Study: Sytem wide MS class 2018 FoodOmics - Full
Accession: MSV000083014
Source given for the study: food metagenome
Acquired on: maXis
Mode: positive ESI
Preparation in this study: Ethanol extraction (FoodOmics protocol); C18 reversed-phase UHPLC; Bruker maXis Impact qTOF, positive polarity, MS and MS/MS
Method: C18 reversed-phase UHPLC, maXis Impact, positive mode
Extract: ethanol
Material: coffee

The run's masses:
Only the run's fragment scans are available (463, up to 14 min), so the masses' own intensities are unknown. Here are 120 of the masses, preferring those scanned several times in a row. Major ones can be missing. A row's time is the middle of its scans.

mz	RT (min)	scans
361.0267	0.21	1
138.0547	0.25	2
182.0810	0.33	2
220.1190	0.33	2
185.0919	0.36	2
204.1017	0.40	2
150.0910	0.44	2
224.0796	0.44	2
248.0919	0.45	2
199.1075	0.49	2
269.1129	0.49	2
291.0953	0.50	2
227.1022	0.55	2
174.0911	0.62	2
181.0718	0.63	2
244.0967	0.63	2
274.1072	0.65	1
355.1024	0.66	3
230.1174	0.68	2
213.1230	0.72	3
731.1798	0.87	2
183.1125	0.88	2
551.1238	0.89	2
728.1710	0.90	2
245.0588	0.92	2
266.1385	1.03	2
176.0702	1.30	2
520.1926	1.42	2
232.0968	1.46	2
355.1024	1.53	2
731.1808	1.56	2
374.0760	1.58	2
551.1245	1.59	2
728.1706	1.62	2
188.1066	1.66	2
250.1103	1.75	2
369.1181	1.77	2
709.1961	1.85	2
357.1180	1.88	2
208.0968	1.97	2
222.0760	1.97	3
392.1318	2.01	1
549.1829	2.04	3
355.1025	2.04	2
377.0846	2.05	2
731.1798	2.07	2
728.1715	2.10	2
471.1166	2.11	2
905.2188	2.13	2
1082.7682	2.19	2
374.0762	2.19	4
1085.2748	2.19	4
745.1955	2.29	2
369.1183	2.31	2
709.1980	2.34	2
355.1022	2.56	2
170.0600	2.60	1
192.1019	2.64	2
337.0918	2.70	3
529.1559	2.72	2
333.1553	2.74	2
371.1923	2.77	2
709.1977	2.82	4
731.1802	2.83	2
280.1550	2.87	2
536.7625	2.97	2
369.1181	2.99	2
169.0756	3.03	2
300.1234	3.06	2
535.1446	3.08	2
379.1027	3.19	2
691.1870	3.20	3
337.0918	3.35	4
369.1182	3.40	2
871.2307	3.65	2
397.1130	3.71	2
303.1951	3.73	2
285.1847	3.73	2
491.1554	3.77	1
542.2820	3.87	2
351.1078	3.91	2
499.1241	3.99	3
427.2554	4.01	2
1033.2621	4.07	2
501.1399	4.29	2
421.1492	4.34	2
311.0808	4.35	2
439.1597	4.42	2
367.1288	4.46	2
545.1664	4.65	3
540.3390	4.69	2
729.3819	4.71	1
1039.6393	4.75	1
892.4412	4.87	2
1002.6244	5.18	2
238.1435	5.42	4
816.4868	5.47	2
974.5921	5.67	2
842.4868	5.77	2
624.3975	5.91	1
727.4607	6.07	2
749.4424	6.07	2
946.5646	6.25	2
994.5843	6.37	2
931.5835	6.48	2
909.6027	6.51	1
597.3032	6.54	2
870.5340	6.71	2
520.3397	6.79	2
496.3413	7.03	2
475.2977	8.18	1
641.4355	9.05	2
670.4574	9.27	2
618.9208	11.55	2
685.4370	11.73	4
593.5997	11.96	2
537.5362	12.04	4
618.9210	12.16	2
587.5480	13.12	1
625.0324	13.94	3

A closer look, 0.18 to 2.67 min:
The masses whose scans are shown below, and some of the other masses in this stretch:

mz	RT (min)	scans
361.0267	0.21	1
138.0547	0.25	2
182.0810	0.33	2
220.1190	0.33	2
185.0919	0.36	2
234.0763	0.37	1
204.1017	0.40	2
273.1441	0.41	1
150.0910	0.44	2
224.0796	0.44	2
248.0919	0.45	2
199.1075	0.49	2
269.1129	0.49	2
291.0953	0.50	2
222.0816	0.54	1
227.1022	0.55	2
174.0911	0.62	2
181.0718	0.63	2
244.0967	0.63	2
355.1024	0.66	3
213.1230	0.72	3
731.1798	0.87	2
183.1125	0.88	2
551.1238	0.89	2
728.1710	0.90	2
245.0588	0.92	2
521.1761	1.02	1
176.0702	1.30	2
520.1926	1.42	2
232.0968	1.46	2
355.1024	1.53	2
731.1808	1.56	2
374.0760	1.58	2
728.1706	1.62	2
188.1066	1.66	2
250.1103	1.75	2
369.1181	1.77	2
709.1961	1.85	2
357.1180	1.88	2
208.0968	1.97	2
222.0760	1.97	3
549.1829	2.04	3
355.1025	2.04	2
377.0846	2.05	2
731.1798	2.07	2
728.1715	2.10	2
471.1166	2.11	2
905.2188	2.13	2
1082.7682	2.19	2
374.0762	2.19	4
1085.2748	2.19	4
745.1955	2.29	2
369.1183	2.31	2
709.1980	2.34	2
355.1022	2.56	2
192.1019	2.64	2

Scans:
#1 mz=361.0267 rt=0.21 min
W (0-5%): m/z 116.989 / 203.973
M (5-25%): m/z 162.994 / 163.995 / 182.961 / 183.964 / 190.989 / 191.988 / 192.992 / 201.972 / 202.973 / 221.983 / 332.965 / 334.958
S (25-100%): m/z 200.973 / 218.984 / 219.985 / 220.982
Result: Reads as inorganic or metal-containing ion.

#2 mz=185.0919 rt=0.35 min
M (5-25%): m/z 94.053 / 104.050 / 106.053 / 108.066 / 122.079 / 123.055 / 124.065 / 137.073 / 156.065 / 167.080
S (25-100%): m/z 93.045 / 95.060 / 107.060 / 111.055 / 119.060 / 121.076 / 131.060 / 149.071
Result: C8H13N2O3+; most likely C8H12N2O3 as [M+H]+. No structure assigned. Likely class: Diazines.
Structure candidates for C8H12N2O3 [M+H]+, most likely first:
- 4-pyrazin-2-ylbutane-1,2,3-triol, OCC(O)C(O)Cc1cnccn1: 0.49
- 3-[3-(hydroxymethyl)pyrazin-2-yl]propane-1,2-diol, OCc1nccnc1CC(O)CO: 0.04
- something else: 0.47
Peak formulas, by exact mass:
- 93.045 = C5H5N2+ loss of C3H8O3
- 94.053 = C5H6N2+•
- 95.060 = C5H7N2+ loss of C3H6O3
- 104.050 = C7H6N+
- 106.053 = C6H6N2+•
- 107.060 = C6H7N2+ loss of C2H6O3
- 111.055 = C5H7N2O+ loss of C3H6O2
- 119.060 = C7H7N2+
- 121.076 = C7H9N2+ loss of CH2O2 + H2O
- 123.055 = C6H7N2O+ loss of C2H6O2
- 131.060 = C8H7N2+ loss of 3 H2O
- 149.071 = C8H9N2O+ loss of 2 H2O
- 156.065 = C7H10NO3+ loss of CH3N

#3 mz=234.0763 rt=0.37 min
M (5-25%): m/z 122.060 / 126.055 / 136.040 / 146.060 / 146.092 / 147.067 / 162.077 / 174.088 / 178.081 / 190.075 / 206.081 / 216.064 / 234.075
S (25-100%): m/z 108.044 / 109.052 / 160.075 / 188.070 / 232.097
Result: Ion formula C12H12NO4+; adduct and structure open.
Peak formulas, by exact mass:
- 108.044 = C6H6NO+
- 109.052 = C6H7NO+•
- 122.060 = C7H8NO+
- 126.055 = C6H8NO2+
- 136.040 = C7H6NO2+ loss of C5H6O2
- 146.060 = C9H8NO+ loss of C3H4O3
- 147.067 = C9H9NO+•
- 160.075 = C10H10NO+ loss of C2H2O3
- 188.070 = C11H10NO2+ loss of CH2O2
- 206.081 = C11H12NO3+ loss of CO
- 216.064 = C12H10NO3+ loss of H2O
- 234.075 = C12H12NO4+ precursor

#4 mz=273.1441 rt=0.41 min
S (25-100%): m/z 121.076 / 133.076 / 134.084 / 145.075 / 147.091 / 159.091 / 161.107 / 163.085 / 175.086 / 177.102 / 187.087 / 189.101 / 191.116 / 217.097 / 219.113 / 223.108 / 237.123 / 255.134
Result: C12H21N2O5+; most likely C12H20N2O5 as [M+H]+. No structure assigned.
Structure candidates for C12H20N2O5 [M+H]+, most likely first:
- 4-[5-(3,4-dihydroxybutyl)pyrazin-2-yl]butane-1,2,3-triol, OCC(O)CCc1cnc(CC(O)C(O)CO)cn1: 0.18
- something else: 0.82
Peak formulas, by exact mass:
- 121.076 = C7H9N2+
- 133.076 = C8H9N2+
- 134.084 = C8H10N2+•
- 145.075 = C9H9N2+
- 147.091 = C9H11N2+
- 159.091 = C10H11N2+
- 161.107 = C10H13N2+
- 175.086 = C10H11N2O+
- 177.102 = C10H13N2O+
- 187.087 = C11H11N2O+
- 189.101 = C11H13N2O+
- 219.113 = C12H15N2O2+ loss of 3 H2O
- 223.108 = C11H15N2O3+
- 237.123 = C12H17N2O3+ loss of 2 H2O
- 255.134 = C12H19N2O4+ loss of H2O

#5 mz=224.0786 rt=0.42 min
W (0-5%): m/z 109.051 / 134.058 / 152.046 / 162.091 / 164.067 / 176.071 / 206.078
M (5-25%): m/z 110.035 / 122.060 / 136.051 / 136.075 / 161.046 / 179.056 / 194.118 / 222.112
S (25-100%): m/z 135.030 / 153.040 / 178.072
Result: C8H10N5O3+; most likely C8H9N5O3 as [M+H]+. No structure assigned.
Peak formulas, by exact mass:
- 110.035 = C4H4N3O+
- 135.030 = C5H3N4O+ loss of C3H7NO2
- 136.051 = C6H6N3O+ loss of C2H4N2O2
- 152.046 = C6H6N3O2+ loss of C2H4N2O
- 153.040 = C5H5N4O2+ loss of C3H5NO
- 161.046 = C7H5N4O+ loss of CH5NO2
- 178.072 = C7H8N5O+ loss of CH2O2
- 179.056 = C7H7N4O2+ loss of CH3NO

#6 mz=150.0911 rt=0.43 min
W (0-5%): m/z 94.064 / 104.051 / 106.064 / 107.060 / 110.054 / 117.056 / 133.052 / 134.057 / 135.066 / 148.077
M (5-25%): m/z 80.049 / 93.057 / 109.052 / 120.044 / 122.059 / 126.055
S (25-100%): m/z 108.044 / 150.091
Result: Ion formula probably C9H12NO+. The call may need more than this one scan.
Peak formulas, by exact mass:
- 80.049 = C5H6N+ loss of C4H6O
- 93.057 = C6H7N+•
- 108.044 = C6H6NO+ loss of C3H6
- 109.052 = C6H7NO+•
- 120.044 = C7H6NO+ loss of C2H6
- 150.091 = C9H12NO+ precursor

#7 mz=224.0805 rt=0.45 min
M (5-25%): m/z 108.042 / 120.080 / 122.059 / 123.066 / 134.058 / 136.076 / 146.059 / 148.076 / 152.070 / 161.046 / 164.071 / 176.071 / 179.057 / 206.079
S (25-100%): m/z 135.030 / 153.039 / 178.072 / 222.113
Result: C8H10N5O3+; most likely C8H9N5O3 as [M+H]+. No structure assigned.

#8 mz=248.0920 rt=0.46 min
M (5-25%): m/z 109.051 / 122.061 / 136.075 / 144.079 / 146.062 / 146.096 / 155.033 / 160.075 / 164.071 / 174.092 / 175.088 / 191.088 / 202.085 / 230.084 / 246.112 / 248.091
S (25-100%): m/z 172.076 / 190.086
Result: Ion formula probably C13H14NO4+.
Structure candidates for C13H13NO4 [M+H]+, most likely first:
- 2-(6-methoxy-4-methylquinolin-2-yl)oxyacetic acid, COc1ccc2nc(OCC(=O)O)cc(C)c2c1: 0.12
- COc1ccc2c(c1)c(=O)cc(C)n2CC(=O)O: 0.05
- something else: 0.83
Peak formulas, by exact mass:
- 136.075 = C8H10NO+
- 146.096 = C10H12N+
- 155.033 = C7H7O4+ loss of C6H7N
- 160.075 = C10H10NO+ loss of C3H4O3
- 164.071 = C9H10NO2+ loss of C4H4O2
- 172.076 = C11H10NO+ loss of C2H4O3
- 174.092 = C11H12NO+ loss of C2H2O3
- 190.086 = C11H12NO2+ loss of C2H2O2
- 202.085 = C12H12NO2+ loss of CH2O2
- 248.091 = C13H14NO4+ precursor

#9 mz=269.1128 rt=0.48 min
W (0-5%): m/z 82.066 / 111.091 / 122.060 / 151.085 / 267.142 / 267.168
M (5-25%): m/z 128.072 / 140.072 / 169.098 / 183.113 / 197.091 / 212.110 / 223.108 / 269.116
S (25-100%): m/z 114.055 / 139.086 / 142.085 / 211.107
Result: Ion formula probably C12H17N2O5+.
Peak formulas, by exact mass:
- 111.091 = C6H11N2+
- 114.055 = C5H8NO2+
- 122.060 = C7H8NO+
- 139.086 = C7H11N2O+
- 142.085 = C7H12NO2+
- 183.113 = C9H15N2O2+ loss of C3H2O3
- 197.091 = C9H13N2O3+ loss of C3H4O2
- 211.107 = C10H15N2O3+ loss of C2H2O2
- 223.108 = C11H15N2O3+ loss of CH2O2
- 269.116 = C12H17N2O5+ precursor

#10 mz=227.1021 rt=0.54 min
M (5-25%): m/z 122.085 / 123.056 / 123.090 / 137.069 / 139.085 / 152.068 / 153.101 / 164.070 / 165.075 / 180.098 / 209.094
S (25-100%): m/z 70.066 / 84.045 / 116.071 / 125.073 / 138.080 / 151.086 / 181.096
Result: Ion formula probably C10H15N2O4+. The call may need more than this one scan.
Peak formulas, by exact mass:
- 70.066 = C4H8N+
- 84.045 = C4H6NO+
- 116.071 = C5H10NO2+
- 123.056 = C6H7N2O+
- 151.086 = C8H11N2O+ loss of C2H4O3
- 164.070 = C9H10NO2+ loss of CH5NO2
- 181.096 = C9H13N2O2+ loss of CH2O2

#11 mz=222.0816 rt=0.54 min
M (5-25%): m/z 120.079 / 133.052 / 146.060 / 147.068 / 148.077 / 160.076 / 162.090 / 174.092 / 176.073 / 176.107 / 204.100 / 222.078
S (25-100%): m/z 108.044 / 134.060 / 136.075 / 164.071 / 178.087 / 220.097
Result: Unknown.

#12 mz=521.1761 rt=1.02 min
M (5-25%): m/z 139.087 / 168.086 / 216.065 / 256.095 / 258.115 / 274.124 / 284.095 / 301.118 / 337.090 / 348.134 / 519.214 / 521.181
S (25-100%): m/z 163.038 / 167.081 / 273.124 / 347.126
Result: Small ions: 139.087 C7H11N2O+. Formula candidates: C24H29N2O11+ 0.50.

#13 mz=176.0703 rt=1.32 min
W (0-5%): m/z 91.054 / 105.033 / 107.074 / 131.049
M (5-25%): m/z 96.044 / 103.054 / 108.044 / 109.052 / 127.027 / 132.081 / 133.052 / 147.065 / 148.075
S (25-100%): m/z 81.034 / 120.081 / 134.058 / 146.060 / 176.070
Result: C10H10NO2+; most likely C10H9NO2 as [M+H]+. No structure assigned.
Peak formulas, by exact mass:
- 81.034 = C5H5O+ loss of C5H5NO
- 91.054 = C7H7+ loss of C3H3NO2
- 96.044 = C5H6NO+ loss of C5H4O
- 103.054 = C8H7+ loss of C2H3NO2
- 105.033 = C7H5O+ loss of C3H5NO
- 108.044 = C6H6NO+ loss of C4H4O
- 109.052 = C6H7NO+•
- 120.081 = C8H10N+ loss of C2O2
- 131.049 = C9H7O+ loss of CH3NO
- 132.081 = C9H10N+ loss of CO2
- 133.052 = C8H7NO+•
- 146.060 = C9H8NO+ loss of CH2O
- 148.075 = C9H10NO+ loss of CO
- 176.070 = C10H10NO2+ precursor

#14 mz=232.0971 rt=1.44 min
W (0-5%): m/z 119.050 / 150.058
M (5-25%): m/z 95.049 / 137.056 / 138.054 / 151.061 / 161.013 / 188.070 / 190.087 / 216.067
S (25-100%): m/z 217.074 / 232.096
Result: Ion formula C13H14NO3+; adduct and structure open. A better scan would help confirm this.

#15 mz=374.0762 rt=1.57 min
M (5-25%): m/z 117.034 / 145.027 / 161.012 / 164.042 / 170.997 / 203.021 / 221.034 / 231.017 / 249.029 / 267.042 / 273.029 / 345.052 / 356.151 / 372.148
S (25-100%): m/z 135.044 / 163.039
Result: Formula candidates: C20H12N3O5+ 0.36.

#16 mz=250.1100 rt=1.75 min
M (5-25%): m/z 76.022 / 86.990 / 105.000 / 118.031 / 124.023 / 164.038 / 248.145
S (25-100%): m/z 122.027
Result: C10H20NO4S+; most likely C10H19NO4S as [M+H]+. No structure assigned. Likely class: Carboxylic acids and derivatives. A better scan would help confirm this.
Structure candidates for C10H19NO4S [M+H]+, most likely first:
- N-acetylfelinine*, CC(=O)NC(CSC(C)(C)CCO)C(=O)O: 0.15
- CC(=O)NC(CSCCC(C)(C)O)C(=O)O: 0.03
- something else: 0.82
Peak formulas, by exact mass:
- 76.022 = C2H6NS+
- 86.990 = C3H3OS+
- 105.000 = C3H5O2S+
- 118.031 = C4H8NOS+
- 122.027 = C3H8NO2S+

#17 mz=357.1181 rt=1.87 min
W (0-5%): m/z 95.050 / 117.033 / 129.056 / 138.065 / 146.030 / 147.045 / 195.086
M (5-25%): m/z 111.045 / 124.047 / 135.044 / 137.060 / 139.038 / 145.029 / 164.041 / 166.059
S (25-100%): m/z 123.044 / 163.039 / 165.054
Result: Tentatively O=C(CCc1ccc(O)c(O)c1)OC1CC(O)(C(=O)O)CC(O)C1O or a related isomer (C16H20O9, [M+H]+). Likely class: Organooxygen compounds.
Structure candidates for C16H20O9 [M+H]+, most likely first:
- O=C(CCc1ccc(O)c(O)c1)OC1CC(O)(C(=O)O)CC(O)C1O: 0.36
- O=C(CCc1ccc(O)c(O)c1)OC1C(O)CC(O)(C(=O)O)CC1O (in silico): 0.03
- something else: 0.61
Peak formulas, by exact mass:
- 111.045 = C6H7O2+
- 117.033 = C8H5O+
- 123.044 = C7H7O2+
- 135.044 = C8H7O2+
- 137.060 = C8H9O2+
- 145.029 = C9H5O2+
- 165.054 = C9H9O3+
- 195.086 = C7H15O6+

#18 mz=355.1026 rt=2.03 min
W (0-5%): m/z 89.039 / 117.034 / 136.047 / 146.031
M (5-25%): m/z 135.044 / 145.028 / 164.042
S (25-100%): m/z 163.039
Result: Neutral formula C16H18O9 ([M+H]+); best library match Chlorogenic Acid, SMILES O=C(C=Cc1ccc(O)c(O)c1)OC1CC(O)(C(=O)O)CC(O)C1O. Ambiguous: Cryptochlorogenic acid (O=C(C=Cc1ccc(O)c(O)c1)OC1C(O)CC(O)(C(=O)O)CC1O) fits too. Belongs to Organooxygen compounds.
Peak formulas, by exact mass:
- 89.039 = C7H5+
- 117.034 = C8H5O+
- 135.044 = C8H7O2+
- 145.028 = C9H5O2+

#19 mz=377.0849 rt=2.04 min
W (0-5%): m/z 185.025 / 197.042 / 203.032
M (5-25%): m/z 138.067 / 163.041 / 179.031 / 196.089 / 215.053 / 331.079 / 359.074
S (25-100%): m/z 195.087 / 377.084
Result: Comes out with scan 18, and together they fit one molecule, C16H18O9, as [M+H]+ there and [M+Na]+ here. The ion is then C16H18NaO9+.

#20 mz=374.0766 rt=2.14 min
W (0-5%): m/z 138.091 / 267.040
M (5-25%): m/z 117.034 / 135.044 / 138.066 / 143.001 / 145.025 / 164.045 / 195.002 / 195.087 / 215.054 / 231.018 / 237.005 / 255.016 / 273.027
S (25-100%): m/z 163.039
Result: No confident match or formula.

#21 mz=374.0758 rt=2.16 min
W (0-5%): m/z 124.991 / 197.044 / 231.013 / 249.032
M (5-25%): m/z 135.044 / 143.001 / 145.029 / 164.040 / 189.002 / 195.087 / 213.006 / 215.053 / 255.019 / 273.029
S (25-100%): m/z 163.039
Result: Formula candidates: C15H15F3N3O3S+ 0.58. Top candidate: [M+H]+ of C15H14F3N3O3S. Assuming C15H15F3N3O3S+: peaks explained: 255.019 C11H6F3N2S+, 249.032 C11H9N2O3S+, 197.044 C7H11F2O2S+, 189.002 C7H6FO3S+.

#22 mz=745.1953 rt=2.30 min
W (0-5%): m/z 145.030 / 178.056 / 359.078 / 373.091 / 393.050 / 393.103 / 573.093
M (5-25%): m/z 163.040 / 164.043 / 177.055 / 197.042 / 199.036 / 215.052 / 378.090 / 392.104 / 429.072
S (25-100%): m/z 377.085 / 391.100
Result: C33H38NaO18+; most likely C33H38O18 as [M+Na]+. No structure assigned.
Peak formulas, by exact mass:
- 177.055 = C10H9O3+
- 197.042 = C7H10NaO5+
- 199.036 = C10H8NaO3+
- 215.052 = C7H12NaO6+

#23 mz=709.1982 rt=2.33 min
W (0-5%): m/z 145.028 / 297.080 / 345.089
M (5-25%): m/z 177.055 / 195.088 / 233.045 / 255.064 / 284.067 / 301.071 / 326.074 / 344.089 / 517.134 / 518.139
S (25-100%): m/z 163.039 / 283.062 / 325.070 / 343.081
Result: C32H37O18+; most likely C32H36O18 as [M+H]+. No structure assigned.
Peak formulas, by exact mass:
- 145.028 = C9H5O2+
- 177.055 = C10H9O3+
- 233.045 = C12H9O5+
- 255.064 = C15H11O4+
- 297.080 = C10H17O10+
- 301.071 = C16H13O6+
- 325.070 = C18H13O6+
- 343.081 = C18H15O7+
- 344.089 = C18H16O7+•
- 517.134 = C25H25O12+
- 518.139 = C25H26O12+•

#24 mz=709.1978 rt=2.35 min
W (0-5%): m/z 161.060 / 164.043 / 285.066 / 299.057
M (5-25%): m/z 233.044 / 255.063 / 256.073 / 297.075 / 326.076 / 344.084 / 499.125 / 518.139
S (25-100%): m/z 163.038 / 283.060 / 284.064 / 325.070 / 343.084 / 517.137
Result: C32H37O18+; most likely C32H36O18 as [M+H]+. No structure assigned.
Peak formulas, by exact mass:
- 233.044 = C12H9O5+
- 283.060 = C16H11O5+
- 297.075 = C17H13O5+
- 325.070 = C18H13O6+
- 517.137 = C18H29O17+

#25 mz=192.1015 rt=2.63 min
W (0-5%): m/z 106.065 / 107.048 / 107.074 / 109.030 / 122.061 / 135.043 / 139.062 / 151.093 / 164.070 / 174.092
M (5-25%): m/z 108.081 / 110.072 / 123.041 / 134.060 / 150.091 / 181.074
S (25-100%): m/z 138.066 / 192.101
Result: Ion formula C11H14NO2+; adduct and structure open. A better scan would help confirm this.

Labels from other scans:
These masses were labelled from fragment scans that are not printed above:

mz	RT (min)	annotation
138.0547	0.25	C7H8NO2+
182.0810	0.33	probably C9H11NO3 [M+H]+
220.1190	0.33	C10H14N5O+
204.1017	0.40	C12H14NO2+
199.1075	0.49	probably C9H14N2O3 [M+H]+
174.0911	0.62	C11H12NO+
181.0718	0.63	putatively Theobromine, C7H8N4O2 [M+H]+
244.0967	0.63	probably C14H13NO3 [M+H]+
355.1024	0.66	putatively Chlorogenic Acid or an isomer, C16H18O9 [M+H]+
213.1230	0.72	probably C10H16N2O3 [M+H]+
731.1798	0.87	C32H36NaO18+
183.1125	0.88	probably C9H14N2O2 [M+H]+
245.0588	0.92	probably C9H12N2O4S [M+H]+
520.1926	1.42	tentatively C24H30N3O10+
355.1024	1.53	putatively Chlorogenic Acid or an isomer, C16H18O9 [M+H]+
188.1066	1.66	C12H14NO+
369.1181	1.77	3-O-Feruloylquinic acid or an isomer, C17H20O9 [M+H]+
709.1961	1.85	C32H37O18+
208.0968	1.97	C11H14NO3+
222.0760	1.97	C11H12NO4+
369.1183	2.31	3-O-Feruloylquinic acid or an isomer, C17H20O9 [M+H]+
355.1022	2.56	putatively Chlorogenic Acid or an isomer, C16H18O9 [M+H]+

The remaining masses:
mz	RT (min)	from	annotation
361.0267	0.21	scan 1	probably an inorganic or metal-containing ion
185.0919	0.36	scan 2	probably C8H12N2O3 [M+H]+
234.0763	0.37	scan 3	C12H12NO4+
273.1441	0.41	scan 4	probably C12H20N2O5 [M+H]+
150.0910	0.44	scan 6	tentatively C9H12NO+
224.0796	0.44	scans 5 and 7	probably C8H9N5O3 [M+H]+
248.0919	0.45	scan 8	tentatively C13H14NO4+
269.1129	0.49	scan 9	tentatively C12H17N2O5+
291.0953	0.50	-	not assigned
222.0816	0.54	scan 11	not assigned
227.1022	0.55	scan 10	tentatively C10H15N2O4+
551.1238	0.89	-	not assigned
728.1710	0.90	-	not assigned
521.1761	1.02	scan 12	not assigned
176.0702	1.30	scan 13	probably C10H9NO2 [M+H]+
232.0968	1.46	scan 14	probably C13H14NO3+
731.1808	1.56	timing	probably [2M+Na]+ of the molecule that gives 355.1024 (putatively Chlorogenic Acid or an isomer)
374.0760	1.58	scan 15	not assigned
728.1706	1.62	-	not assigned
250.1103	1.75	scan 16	probably C10H19NO4S [M+H]+
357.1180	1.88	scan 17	tentatively O=C(CCc1ccc(O)c(O)c1)OC1CC(O)(C(=O)O)CC(O)C1O or an isomer, C16H20O9 [M+H]+
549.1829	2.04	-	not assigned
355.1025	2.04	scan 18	putatively Chlorogenic Acid or an isomer, C16H18O9 [M+H]+
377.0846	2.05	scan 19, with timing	probably [M+Na]+ of the molecule that gives 355.1025 (putatively Chlorogenic Acid or an isomer)
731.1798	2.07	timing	probably [2M+Na]+ of the molecule that gives 355.1025 (putatively Chlorogenic Acid or an isomer)
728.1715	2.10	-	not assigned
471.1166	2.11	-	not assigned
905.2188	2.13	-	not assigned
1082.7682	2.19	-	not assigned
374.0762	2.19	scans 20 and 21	not assigned
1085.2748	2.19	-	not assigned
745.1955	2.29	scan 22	probably C33H38O18 [M+Na]+
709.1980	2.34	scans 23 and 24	probably C32H36O18 [M+H]+
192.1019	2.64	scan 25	probably C11H14NO2+

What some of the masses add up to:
- At 1.53 min, 2 masses probably come from one molecule, putatively Chlorogenic Acid or an isomer (C16H18O9): 355.1024 [M+H]+ and 731.1808 [2M+Na]+.
- At 2.04 min, 3 masses probably come from one molecule, putatively Chlorogenic Acid or an isomer (C16H18O9): 355.1025 [M+H]+, 377.0846 [M+Na]+ and 731.1798 [2M+Na]+.